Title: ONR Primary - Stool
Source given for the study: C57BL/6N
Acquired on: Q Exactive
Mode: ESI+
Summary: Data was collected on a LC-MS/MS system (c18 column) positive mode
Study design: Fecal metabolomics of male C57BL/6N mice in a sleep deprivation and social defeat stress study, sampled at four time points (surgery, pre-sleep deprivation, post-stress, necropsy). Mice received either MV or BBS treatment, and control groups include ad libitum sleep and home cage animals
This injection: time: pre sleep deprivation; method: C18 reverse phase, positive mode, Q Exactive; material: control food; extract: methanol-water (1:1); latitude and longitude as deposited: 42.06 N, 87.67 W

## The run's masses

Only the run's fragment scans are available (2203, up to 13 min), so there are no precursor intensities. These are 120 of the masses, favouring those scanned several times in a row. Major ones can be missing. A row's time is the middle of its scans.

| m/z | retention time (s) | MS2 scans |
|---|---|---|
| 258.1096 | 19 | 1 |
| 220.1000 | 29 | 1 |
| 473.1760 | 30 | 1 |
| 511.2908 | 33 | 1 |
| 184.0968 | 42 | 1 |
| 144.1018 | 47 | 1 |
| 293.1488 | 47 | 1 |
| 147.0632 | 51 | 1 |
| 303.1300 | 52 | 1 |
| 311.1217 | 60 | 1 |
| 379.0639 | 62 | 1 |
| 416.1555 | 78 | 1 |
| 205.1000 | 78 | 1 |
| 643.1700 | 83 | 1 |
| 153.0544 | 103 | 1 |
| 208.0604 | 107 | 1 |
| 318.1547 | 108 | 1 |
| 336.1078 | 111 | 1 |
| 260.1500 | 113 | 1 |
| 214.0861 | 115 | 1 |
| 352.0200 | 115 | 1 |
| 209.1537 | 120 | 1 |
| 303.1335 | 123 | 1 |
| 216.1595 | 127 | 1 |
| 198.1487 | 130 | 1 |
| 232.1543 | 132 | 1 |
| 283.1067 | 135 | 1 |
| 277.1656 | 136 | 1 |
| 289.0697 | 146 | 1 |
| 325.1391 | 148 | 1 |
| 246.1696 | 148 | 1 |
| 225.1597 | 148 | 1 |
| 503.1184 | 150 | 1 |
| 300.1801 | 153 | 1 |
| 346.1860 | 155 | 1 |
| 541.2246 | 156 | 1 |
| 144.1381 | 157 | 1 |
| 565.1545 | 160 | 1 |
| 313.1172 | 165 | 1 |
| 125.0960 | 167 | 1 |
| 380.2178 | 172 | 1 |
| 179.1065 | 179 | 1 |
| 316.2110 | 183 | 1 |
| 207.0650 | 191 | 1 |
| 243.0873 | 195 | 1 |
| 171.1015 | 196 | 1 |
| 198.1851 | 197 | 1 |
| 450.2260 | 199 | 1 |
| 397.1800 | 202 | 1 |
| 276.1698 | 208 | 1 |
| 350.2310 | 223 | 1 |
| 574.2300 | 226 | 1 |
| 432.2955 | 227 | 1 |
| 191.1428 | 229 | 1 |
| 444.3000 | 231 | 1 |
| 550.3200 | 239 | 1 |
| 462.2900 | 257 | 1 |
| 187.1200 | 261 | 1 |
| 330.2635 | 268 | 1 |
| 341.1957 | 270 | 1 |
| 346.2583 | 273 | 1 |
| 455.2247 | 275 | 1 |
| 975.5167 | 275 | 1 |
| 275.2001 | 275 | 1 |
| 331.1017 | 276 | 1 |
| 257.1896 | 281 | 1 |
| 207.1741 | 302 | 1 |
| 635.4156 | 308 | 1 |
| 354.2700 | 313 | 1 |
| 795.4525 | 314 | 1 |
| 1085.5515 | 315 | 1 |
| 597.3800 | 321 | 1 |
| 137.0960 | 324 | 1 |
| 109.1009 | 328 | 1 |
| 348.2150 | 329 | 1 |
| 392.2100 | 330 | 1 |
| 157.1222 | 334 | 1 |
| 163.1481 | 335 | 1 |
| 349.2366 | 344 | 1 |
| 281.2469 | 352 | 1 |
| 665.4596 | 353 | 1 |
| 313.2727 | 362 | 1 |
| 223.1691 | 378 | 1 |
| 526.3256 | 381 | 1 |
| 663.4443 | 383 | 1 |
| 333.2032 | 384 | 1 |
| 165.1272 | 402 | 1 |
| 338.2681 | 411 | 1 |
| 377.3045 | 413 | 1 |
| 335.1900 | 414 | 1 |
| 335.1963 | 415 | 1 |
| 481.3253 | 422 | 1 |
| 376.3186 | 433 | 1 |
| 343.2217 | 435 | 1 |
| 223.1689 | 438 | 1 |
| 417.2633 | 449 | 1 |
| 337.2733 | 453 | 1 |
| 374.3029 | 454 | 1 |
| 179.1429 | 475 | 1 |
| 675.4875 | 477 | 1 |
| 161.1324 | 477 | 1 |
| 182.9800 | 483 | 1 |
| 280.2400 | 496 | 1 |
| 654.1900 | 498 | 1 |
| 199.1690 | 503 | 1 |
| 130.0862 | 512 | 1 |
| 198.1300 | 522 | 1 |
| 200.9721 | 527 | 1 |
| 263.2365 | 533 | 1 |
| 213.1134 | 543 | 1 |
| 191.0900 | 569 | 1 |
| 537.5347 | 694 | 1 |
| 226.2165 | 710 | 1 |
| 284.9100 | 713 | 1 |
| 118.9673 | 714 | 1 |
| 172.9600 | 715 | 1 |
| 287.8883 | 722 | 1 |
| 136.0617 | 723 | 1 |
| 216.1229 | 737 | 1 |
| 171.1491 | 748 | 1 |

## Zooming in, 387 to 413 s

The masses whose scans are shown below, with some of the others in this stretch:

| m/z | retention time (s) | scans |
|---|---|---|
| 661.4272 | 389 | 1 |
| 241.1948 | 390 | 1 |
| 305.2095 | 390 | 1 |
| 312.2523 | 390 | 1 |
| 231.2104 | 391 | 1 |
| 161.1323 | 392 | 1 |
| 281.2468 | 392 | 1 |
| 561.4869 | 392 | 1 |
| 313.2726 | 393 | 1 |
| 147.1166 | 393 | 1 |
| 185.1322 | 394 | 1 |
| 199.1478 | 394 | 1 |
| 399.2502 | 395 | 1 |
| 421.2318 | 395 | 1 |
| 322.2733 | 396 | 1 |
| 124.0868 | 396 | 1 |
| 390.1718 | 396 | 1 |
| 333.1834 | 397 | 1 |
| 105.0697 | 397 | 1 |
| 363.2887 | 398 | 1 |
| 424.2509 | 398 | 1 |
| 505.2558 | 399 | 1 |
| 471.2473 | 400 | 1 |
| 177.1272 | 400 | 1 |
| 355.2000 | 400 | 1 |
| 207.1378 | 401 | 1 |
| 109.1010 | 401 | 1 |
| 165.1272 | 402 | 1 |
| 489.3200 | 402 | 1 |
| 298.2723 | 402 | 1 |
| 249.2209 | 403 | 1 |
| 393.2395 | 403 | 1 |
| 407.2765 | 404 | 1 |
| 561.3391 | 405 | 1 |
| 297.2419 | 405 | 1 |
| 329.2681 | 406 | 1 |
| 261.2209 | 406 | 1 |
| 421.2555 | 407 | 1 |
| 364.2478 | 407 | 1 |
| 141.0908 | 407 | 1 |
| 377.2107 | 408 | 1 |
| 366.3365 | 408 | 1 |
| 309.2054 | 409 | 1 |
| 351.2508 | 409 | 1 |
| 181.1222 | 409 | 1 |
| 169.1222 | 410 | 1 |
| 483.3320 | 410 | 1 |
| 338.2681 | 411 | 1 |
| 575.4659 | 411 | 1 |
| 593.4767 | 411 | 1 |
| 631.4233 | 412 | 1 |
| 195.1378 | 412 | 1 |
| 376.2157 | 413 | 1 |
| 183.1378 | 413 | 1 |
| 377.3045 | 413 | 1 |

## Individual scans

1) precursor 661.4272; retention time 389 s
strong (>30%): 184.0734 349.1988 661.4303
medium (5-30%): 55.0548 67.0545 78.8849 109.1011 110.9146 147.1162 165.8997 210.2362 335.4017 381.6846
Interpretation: Candidate ion formulas, none certain: C36H62NaO9+ 0.52. The first would be C36H62O9 as [M+Na]+. Assuming C36H62NaO9+: assigned ions: 349.1988 C18H30NaO5+, 147.1162 C11H15+, 109.1011 C8H13+, 67.0545 C5H7+, 55.0548 C4H7+.

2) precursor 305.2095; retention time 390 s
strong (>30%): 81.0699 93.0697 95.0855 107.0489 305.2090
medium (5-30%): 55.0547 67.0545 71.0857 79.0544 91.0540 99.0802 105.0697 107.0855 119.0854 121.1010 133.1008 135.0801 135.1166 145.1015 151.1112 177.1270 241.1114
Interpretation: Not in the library, but it fragments like FA 18:4 offset by +27.9949 = +CO. Formula C19H28O3, [M+H]+. The scaffold is a hypothesis.
Assigned peaks:
  55.0547: C4H7+
  67.0545: C5H7+
  71.0857: C5H11+
  79.0544: C6H7+
  81.0699: C6H9+
  91.0540: C7H7+
  93.0697: C7H9+
  95.0855: C7H11+
  99.0802: C6H11O+
  105.0697: C8H9+
  107.0489: C7H7O+
  107.0855: C8H11+
  119.0854: C9H11+
  121.1010: C9H13+
  133.1008: C10H13+
  135.0801: C9H11O+
  135.1166: C10H15+
  145.1015: C11H13+
  151.1112: C10H15O+
  177.1270: C12H17O+
  305.2090: precursor

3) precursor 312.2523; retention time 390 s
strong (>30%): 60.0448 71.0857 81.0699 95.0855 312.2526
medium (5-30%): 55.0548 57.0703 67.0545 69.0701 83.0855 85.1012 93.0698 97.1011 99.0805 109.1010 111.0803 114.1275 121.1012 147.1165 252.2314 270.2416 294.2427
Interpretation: Composition C18H34NO3+; not identified further. Estimated probability 0.99.
Assigned peaks:
  55.0548: C4H7+
  57.0703: C4H9+
  60.0448: C2H6NO+
  67.0545: C5H7+
  69.0701: C5H9+
  71.0857: C5H11+
  81.0699: C6H9+
  83.0855: C6H11+
  85.1012: C6H13+
  93.0698: C7H9+
  95.0855: C7H11+
  97.1011: C7H13+
  99.0805: C6H11O+
  109.1010: C8H13+
  111.0803: C7H11O+
  114.1275: C7H16N+
  121.1012: C9H13+
  147.1165: C11H15+
  252.2314: C16H30NO+
  270.2416: C16H32NO2+
  294.2427: C18H32NO2+
  312.2526: precursor

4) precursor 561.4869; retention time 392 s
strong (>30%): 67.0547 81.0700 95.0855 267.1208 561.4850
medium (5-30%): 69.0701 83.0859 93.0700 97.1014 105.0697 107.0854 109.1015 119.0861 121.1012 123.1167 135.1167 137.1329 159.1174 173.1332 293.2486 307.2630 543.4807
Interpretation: Composition C36H65O4+; not identified further. Estimated probability 1.00.
Assigned peaks:
  67.0547: C5H7+
  69.0701: C5H9+
  81.0700: C6H9+
  83.0859: C6H11+
  93.0700: C7H9+
  95.0855: C7H11+
  97.1014: C7H13+
  105.0697: C8H9+
  107.0854: C8H11+
  109.1015: C8H13+
  119.0861: C9H11+
  121.1012: C9H13+
  123.1167: C9H15+
  135.1167: C10H15+
  137.1329: C10H17+
  159.1174: C12H15+
  173.1332: C13H17+
  307.2630: C20H35O2+
  561.4850: precursor

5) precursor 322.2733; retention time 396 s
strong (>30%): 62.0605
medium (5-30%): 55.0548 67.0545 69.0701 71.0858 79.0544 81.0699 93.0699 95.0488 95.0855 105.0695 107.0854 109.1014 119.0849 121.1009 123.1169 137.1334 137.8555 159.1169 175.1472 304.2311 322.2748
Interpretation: NAE 18:3, C20H35NO2, [M+H]+; N-acylethanolamine by its class-specific fragments. The chain is known only by its carbons and double bonds.
Assigned peaks:
  55.0548: C4H7+
  62.0605: C2H8NO+
  67.0545: C5H7+
  69.0701: C5H9+
  71.0858: C5H11+
  79.0544: C6H7+
  81.0699: C6H9+
  93.0699: C7H9+
  95.0488: C6H7O+
  95.0855: C7H11+
  105.0695: C8H9+
  107.0854: C8H11+
  109.1014: C8H13+
  119.0849: C9H11+
  121.1009: C9H13+
  123.1169: C9H15+
  159.1169: C12H15+
  175.1472: C13H19+
  322.2748: precursor

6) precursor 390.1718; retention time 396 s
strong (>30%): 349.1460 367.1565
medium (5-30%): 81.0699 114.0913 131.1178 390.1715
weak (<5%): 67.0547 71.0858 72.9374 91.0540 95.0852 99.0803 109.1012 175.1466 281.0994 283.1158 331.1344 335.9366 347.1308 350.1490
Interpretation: Small ions: 131.1178 C6H15N2O+, 114.0913 C6H12NO+, 81.0699 C6H9+.

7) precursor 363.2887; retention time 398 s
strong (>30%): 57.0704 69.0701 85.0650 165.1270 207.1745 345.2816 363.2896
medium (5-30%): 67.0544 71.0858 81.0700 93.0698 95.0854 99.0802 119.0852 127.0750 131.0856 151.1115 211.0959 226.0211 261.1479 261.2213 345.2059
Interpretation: Tentative composition C23H39O3+. Estimated probability 0.89.
Assigned peaks:
  57.0704: C4H9+
  67.0544: C5H7+
  69.0701: C5H9+
  71.0858: C5H11+
  81.0700: C6H9+
  85.0650: C5H9O+
  93.0698: C7H9+
  95.0854: C7H11+
  99.0802: C6H11O+
  119.0852: C9H11+
  127.0750: C7H11O2+
  131.0856: C10H11+
  151.1115: C10H15O+
  165.1270: C11H17O+
  207.1745: C14H23O+
  261.2213: C18H29O+
  363.2896: precursor

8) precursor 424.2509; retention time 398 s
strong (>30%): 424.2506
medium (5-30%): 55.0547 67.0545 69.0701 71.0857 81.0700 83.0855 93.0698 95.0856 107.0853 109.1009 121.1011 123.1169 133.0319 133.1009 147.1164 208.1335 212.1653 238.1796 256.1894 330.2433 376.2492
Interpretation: Ion C23H38NO4S+; neutral C23H37NO4S, RDBE 6; structure open.
Assigned peaks:
  55.0547: C4H7+
  67.0545: C5H7+
  69.0701: C5H9+
  71.0857: C5H11+
  81.0700: C6H9+
  83.0855: C6H11+
  93.0698: C7H9+
  95.0856: C7H11+
  107.0853: C8H11+
  109.1009: C8H13+
  121.1011: C9H13+
  123.1169: C9H15+
  133.0319: C5H9O2S+
  133.1009: C10H13+
  147.1164: C11H15+
  208.1335: C12H18NO2+
  212.1653: C12H22NO2+
  238.1796: C14H24NO2+
  330.2433: C21H32NO2+
  376.2492: C22H34NO4+
  424.2506: precursor

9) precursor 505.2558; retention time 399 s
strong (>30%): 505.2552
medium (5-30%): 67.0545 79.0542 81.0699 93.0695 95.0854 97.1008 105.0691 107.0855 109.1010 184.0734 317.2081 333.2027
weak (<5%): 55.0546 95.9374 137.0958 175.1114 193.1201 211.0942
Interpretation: Candidate ion formulas, none certain: C29H38NaO6+ 0.22. Small ions: 137.0958 C9H13O+, 109.1010 C8H13+, 107.0855 C8H11+, 97.1008 C7H13+, 95.0854 C7H11+, 93.0695 C7H9+, 81.0699 C6H9+, 79.0542 C6H7+, 67.0545 C5H7+, 55.0546 C4H7+.

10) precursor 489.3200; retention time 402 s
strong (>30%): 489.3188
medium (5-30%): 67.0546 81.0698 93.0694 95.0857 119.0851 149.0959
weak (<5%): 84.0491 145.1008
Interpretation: Tentative composition C29H45O6+. This scan alone may not settle the call. Estimated probability 0.69.
Possible structures for C29H44O6 [M+H]+ (probability):
  CC(=O)OC1CCC2(C)C(CCC3C2CC(=O)C2(C)C3CC3OC(O)(C4CC(C)CO4)C(C)C32)C1 0.11
  not listed 0.89
Assigned peaks:
  67.0546: C5H7+
  81.0698: C6H9+
  93.0694: C7H9+
  95.0857: C7H11+
  119.0851: C9H11+
  145.1008: C11H13+
  149.0959: C10H13O+
  489.3188: precursor

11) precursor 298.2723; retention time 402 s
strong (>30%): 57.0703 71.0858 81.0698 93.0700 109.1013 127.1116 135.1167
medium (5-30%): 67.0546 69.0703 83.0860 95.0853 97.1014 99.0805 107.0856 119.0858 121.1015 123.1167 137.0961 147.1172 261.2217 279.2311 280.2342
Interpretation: Composition C18H36NO2+; not identified further. Estimated probability 1.00.
Assigned peaks:
  57.0703: C4H9+
  67.0546: C5H7+
  69.0703: C5H9+
  71.0858: C5H11+
  81.0698: C6H9+
  83.0860: C6H11+
  93.0700: C7H9+
  95.0853: C7H11+
  97.1014: C7H13+
  99.0805: C6H11O+
  107.0856: C8H11+
  109.1013: C8H13+
  119.0858: C9H11+
  121.1015: C9H13+
  123.1167: C9H15+
  127.1116: C8H15O+
  135.1167: C10H15+
  137.0961: C9H13O+
  147.1172: C11H15+

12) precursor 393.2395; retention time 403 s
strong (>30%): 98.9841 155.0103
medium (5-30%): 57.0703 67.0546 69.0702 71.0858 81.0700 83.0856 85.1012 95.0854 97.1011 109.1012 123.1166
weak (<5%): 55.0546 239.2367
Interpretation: Composition C19H38O6P+; not identified further. Estimated probability 1.00. Likely class: Glycerophospholipids.
Assigned peaks:
  57.0703: C4H9+
  67.0546: C5H7+
  69.0702: C5H9+
  71.0858: C5H11+
  81.0700: C6H9+
  83.0856: C6H11+
  85.1012: C6H13+
  95.0854: C7H11+
  97.1011: C7H13+
  98.9841: H4O4P+
  109.1012: C8H13+
  123.1166: C9H15+
  155.0103: C3H8O5P+
  239.2367: C16H31O+

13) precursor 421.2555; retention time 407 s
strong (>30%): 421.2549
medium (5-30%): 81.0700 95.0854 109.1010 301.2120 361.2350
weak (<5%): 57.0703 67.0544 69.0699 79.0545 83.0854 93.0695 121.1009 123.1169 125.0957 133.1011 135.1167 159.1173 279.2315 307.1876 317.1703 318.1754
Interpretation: Ion C22H38NaO6+, likely [M+Na]+ of C22H38O6; structure open. Estimated probability 0.98.
Assigned peaks:
  57.0703: C4H9+
  67.0544: C5H7+
  69.0699: C5H9+
  79.0545: C6H7+
  81.0700: C6H9+
  83.0854: C6H11+
  93.0695: C7H9+
  95.0854: C7H11+
  109.1010: C8H13+
  121.1009: C9H13+
  123.1169: C9H15+
  125.0957: C8H13O+
  133.1011: C10H13+
  135.1167: C10H15+
  159.1173: C12H15+
  279.2315: C18H31O2+
  307.1876: C16H28NaO4+
  361.2350: C20H34NaO4+
  421.2549: precursor

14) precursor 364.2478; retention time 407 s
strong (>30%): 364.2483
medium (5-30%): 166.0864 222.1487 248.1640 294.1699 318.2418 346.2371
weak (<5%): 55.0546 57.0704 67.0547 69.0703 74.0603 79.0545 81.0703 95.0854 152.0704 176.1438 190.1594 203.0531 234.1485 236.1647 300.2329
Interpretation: Ion C21H34NO4+, likely [M+H]+ of C21H33NO4; structure open. Estimated probability 0.75. Likely class: Carboxylic acids and derivatives.
Assigned peaks:
  55.0546: C4H7+
  57.0704: C4H9+
  67.0547: C5H7+
  69.0703: C5H9+
  74.0603: C3H8NO+
  79.0545: C6H7+
  81.0703: C6H9+
  95.0854: C7H11+
  152.0704: C8H10NO2+
  166.0864: C9H12NO2+
  176.1438: C12H18N+
  190.1594: C13H20N+
  222.1487: C13H20NO2+
  234.1485: C14H20NO2+
  236.1647: C14H22NO2+
  248.1640: C15H22NO2+
  294.1699: C16H24NO4+
  300.2329: C20H30NO+
  318.2418: C20H32NO2+
  346.2371: C21H32NO3+
  364.2483: precursor

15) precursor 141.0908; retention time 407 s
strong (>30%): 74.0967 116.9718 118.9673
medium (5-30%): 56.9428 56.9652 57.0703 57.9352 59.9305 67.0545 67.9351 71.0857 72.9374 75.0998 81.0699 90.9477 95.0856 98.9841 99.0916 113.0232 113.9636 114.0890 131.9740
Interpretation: Ion C8H13O2+, likely [M+H]+ of C8H12O2; structure open.

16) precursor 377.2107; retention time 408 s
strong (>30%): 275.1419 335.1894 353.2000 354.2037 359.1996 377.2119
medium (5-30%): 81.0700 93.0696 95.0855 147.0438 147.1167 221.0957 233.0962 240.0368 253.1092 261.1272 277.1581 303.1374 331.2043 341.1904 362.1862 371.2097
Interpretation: Neutral losses: H2O to 359.1996, 2 H2O to 341.1904. Small ions: 147.1167 C11H15+, 95.0855 C7H11+, 93.0696 C7H9+, 81.0700 C6H9+.

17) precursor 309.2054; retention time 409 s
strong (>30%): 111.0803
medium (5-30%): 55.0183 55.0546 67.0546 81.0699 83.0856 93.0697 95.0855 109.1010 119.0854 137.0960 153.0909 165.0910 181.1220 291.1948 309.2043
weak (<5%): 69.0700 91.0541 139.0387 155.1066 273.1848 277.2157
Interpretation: Composition C18H29O4+; not identified further. Estimated probability 0.99.
Assigned peaks:
  55.0183: C3H3O+
  55.0546: C4H7+
  67.0546: C5H7+
  69.0700: C5H9+
  81.0699: C6H9+
  83.0856: C6H11+
  93.0697: C7H9+
  95.0855: C7H11+
  109.1010: C8H13+
  111.0803: C7H11O+
  119.0854: C9H11+
  137.0960: C9H13O+
  153.0909: C9H13O2+
  165.0910: C10H13O2+
  181.1220: C11H17O2+
  273.1848: C18H25O2+
  291.1948: C18H27O3+
  309.2043: precursor

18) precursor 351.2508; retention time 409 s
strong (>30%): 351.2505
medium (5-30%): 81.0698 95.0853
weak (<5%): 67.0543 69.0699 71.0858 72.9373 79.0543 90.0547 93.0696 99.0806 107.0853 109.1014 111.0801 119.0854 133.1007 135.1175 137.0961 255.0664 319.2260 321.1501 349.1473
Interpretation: Composition C19H36NaO4+; not identified further. Another ion of the same compound would help confirm this. Estimated probability 0.92.
Assigned peaks:
  67.0543: C5H7+
  69.0699: C5H9+
  71.0858: C5H11+
  79.0543: C6H7+
  81.0698: C6H9+
  93.0696: C7H9+
  95.0853: C7H11+
  99.0806: C6H11O+
  107.0853: C8H11+
  109.1014: C8H13+
  111.0801: C7H11O+
  119.0854: C9H11+
  133.1007: C10H13+
  135.1175: C10H15+
  137.0961: C9H13O+
  351.2505: precursor

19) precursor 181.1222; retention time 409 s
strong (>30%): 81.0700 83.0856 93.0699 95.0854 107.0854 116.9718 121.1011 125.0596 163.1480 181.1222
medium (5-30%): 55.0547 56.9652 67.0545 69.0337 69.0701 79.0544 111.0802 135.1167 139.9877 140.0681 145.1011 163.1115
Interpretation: Ion C11H17O2+, likely [M+H]+ of C11H16O2; structure open. Estimated probability 0.90.
Assigned peaks:
  55.0547: C4H7+
  67.0545: C5H7+
  69.0337: C4H5O+
  69.0701: C5H9+
  79.0544: C6H7+
  81.0700: C6H9+
  83.0856: C6H11+
  93.0699: C7H9+
  95.0854: C7H11+
  107.0854: C8H11+
  111.0802: C7H11O+
  121.1011: C9H13+
  125.0596: C7H9O2+
  135.1167: C10H15+
  145.1011: C11H13+
  163.1115: C11H15O+
  181.1222: precursor

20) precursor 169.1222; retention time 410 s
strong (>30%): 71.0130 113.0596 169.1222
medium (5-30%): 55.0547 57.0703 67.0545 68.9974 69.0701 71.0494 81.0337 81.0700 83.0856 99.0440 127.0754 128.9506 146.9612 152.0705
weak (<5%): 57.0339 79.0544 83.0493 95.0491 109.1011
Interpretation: Composition C10H17O2+; not identified further. Estimated probability 1.00.
Assigned peaks:
  55.0547: C4H7+
  57.0339: C3H5O+
  57.0703: C4H9+
  67.0545: C5H7+
  68.9974: C3HO2+
  69.0701: C5H9+
  71.0130: C3H3O2+
  71.0494: C4H7O+
  79.0544: C6H7+
  81.0337: C5H5O+
  81.0700: C6H9+
  83.0493: C5H7O+
  83.0856: C6H11+
  95.0491: C6H7O+
  99.0440: C5H7O2+
  109.1011: C8H13+
  113.0596: C6H9O2+
  127.0754: C7H11O2+
  169.1222: precursor

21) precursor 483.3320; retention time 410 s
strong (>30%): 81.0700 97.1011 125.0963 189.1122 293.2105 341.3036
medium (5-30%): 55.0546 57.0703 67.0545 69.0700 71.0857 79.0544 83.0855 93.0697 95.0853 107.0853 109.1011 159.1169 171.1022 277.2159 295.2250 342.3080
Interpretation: Tentative composition C27H47O7+. Another ion of the same compound would help confirm this. Estimated probability 0.51.
Assigned peaks:
  55.0546: C4H7+
  57.0703: C4H9+
  67.0545: C5H7+
  69.0700: C5H9+
  71.0857: C5H11+
  79.0544: C6H7+
  81.0700: C6H9+
  83.0855: C6H11+
  93.0697: C7H9+
  95.0853: C7H11+
  97.1011: C7H13+
  107.0853: C8H11+
  109.1011: C8H13+
  125.0963: C8H13O+
  159.1169: C12H15+
  171.1022: C9H15O3+
  189.1122: C9H17O4+
  277.2159: C18H29O2+
  293.2105: C18H29O3+
  341.3036: C21H41O3+

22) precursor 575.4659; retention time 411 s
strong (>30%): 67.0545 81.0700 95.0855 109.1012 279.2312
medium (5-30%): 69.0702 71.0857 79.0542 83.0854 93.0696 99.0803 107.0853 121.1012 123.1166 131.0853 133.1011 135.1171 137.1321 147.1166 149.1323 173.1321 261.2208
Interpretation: Composition C36H63O5+; not identified further. Another ion of the same compound would help confirm this. Estimated probability 0.97.
Assigned peaks:
  67.0545: C5H7+
  69.0702: C5H9+
  71.0857: C5H11+
  79.0542: C6H7+
  81.0700: C6H9+
  83.0854: C6H11+
  93.0696: C7H9+
  95.0855: C7H11+
  99.0803: C6H11O+
  107.0853: C8H11+
  109.1012: C8H13+
  121.1012: C9H13+
  123.1166: C9H15+
  131.0853: C10H11+
  133.1011: C10H13+
  135.1171: C10H15+
  137.1321: C10H17+
  147.1166: C11H15+
  149.1323: C11H17+
  173.1321: C13H17+
  261.2208: C18H29O+
  279.2312: C18H31O2+

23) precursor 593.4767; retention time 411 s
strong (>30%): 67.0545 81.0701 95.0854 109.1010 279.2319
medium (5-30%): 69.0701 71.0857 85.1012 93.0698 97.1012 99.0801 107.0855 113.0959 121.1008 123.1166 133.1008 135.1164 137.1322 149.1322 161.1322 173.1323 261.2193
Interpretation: Composition C36H65O6+; not identified further. Estimated probability 0.99.
Assigned peaks:
  67.0545: C5H7+
  69.0701: C5H9+
  71.0857: C5H11+
  81.0701: C6H9+
  85.1012: C6H13+
  93.0698: C7H9+
  95.0854: C7H11+
  97.1012: C7H13+
  99.0801: C6H11O+
  107.0855: C8H11+
  109.1010: C8H13+
  113.0959: C7H13O+
  121.1008: C9H13+
  123.1166: C9H15+
  133.1008: C10H13+
  135.1164: C10H15+
  137.1322: C10H17+
  149.1322: C11H17+
  161.1322: C12H17+
  173.1323: C13H17+
  279.2319: C18H31O2+

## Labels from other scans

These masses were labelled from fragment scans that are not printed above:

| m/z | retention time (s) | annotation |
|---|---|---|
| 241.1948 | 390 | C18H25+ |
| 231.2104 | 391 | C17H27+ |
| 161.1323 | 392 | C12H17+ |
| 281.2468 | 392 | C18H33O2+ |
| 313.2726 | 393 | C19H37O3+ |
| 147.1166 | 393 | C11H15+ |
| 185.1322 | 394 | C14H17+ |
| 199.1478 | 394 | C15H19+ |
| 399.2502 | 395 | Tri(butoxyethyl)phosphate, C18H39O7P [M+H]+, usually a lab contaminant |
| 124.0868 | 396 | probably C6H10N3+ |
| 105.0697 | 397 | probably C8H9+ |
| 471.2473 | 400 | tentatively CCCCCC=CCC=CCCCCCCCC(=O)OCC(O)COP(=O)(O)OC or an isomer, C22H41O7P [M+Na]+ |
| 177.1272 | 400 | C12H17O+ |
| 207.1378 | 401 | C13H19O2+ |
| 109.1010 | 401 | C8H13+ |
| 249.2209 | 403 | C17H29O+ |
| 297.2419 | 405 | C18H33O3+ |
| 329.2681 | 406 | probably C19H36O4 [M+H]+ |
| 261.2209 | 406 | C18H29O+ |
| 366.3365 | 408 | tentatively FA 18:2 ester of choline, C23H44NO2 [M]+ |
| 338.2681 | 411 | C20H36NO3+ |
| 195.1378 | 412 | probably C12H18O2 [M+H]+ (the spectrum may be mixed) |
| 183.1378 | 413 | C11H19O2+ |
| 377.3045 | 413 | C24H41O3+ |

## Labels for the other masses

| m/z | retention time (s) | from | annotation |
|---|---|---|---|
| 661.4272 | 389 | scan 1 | no label |
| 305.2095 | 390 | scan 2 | probably C19H28O3 [M+H]+ |
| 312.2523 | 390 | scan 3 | C18H34NO3+ |
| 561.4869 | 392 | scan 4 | C36H65O4+ |
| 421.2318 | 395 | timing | probably [M+Na]+ of the molecule that gives 399.2502 (Tri(butoxyethyl)phosphate), usually a lab contaminant |
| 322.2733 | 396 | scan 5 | NAE 18:3, C20H35NO2 [M+H]+ |
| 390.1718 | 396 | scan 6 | no label |
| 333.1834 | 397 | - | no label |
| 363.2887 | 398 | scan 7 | tentatively C23H39O3+ |
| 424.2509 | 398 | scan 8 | C23H38NO4S+ |
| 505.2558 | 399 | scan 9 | no label |
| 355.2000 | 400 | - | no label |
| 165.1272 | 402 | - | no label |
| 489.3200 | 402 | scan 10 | tentatively C29H45O6+ |
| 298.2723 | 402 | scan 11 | C18H36NO2+ |
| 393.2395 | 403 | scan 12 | C19H38O6P+ |
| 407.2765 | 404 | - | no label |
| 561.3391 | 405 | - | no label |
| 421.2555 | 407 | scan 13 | probably C22H38O6 [M+Na]+ |
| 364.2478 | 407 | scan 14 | probably C21H33NO4 [M+H]+ |
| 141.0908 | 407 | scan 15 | probably C8H12O2 [M+H]+ |
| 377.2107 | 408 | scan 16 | no label |
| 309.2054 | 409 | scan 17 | C18H29O4+ |
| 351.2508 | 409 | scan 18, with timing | probably [M+Na]+ of the molecule that gives 329.2681 (C19H36O4) |
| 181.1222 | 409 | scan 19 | probably C11H16O2 [M+H]+ |
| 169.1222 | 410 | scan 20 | C10H17O2+ |
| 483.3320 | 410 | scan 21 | tentatively C27H47O7+ |
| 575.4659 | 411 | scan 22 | probably C36H63O5+ |
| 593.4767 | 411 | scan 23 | C36H65O6+ |
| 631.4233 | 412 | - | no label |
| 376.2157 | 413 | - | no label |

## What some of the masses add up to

- At 395 s, 2 masses probably come from one molecule, Tri(butoxyethyl)phosphate (C18H39O7P), usually a lab contaminant: 399.2502 [M+H]+ and 421.2318 [M+Na]+.
- At 406 s, 2 masses probably come from one molecule, C19H36O4: 329.2681 [M+H]+ and 351.2508 [M+Na]+.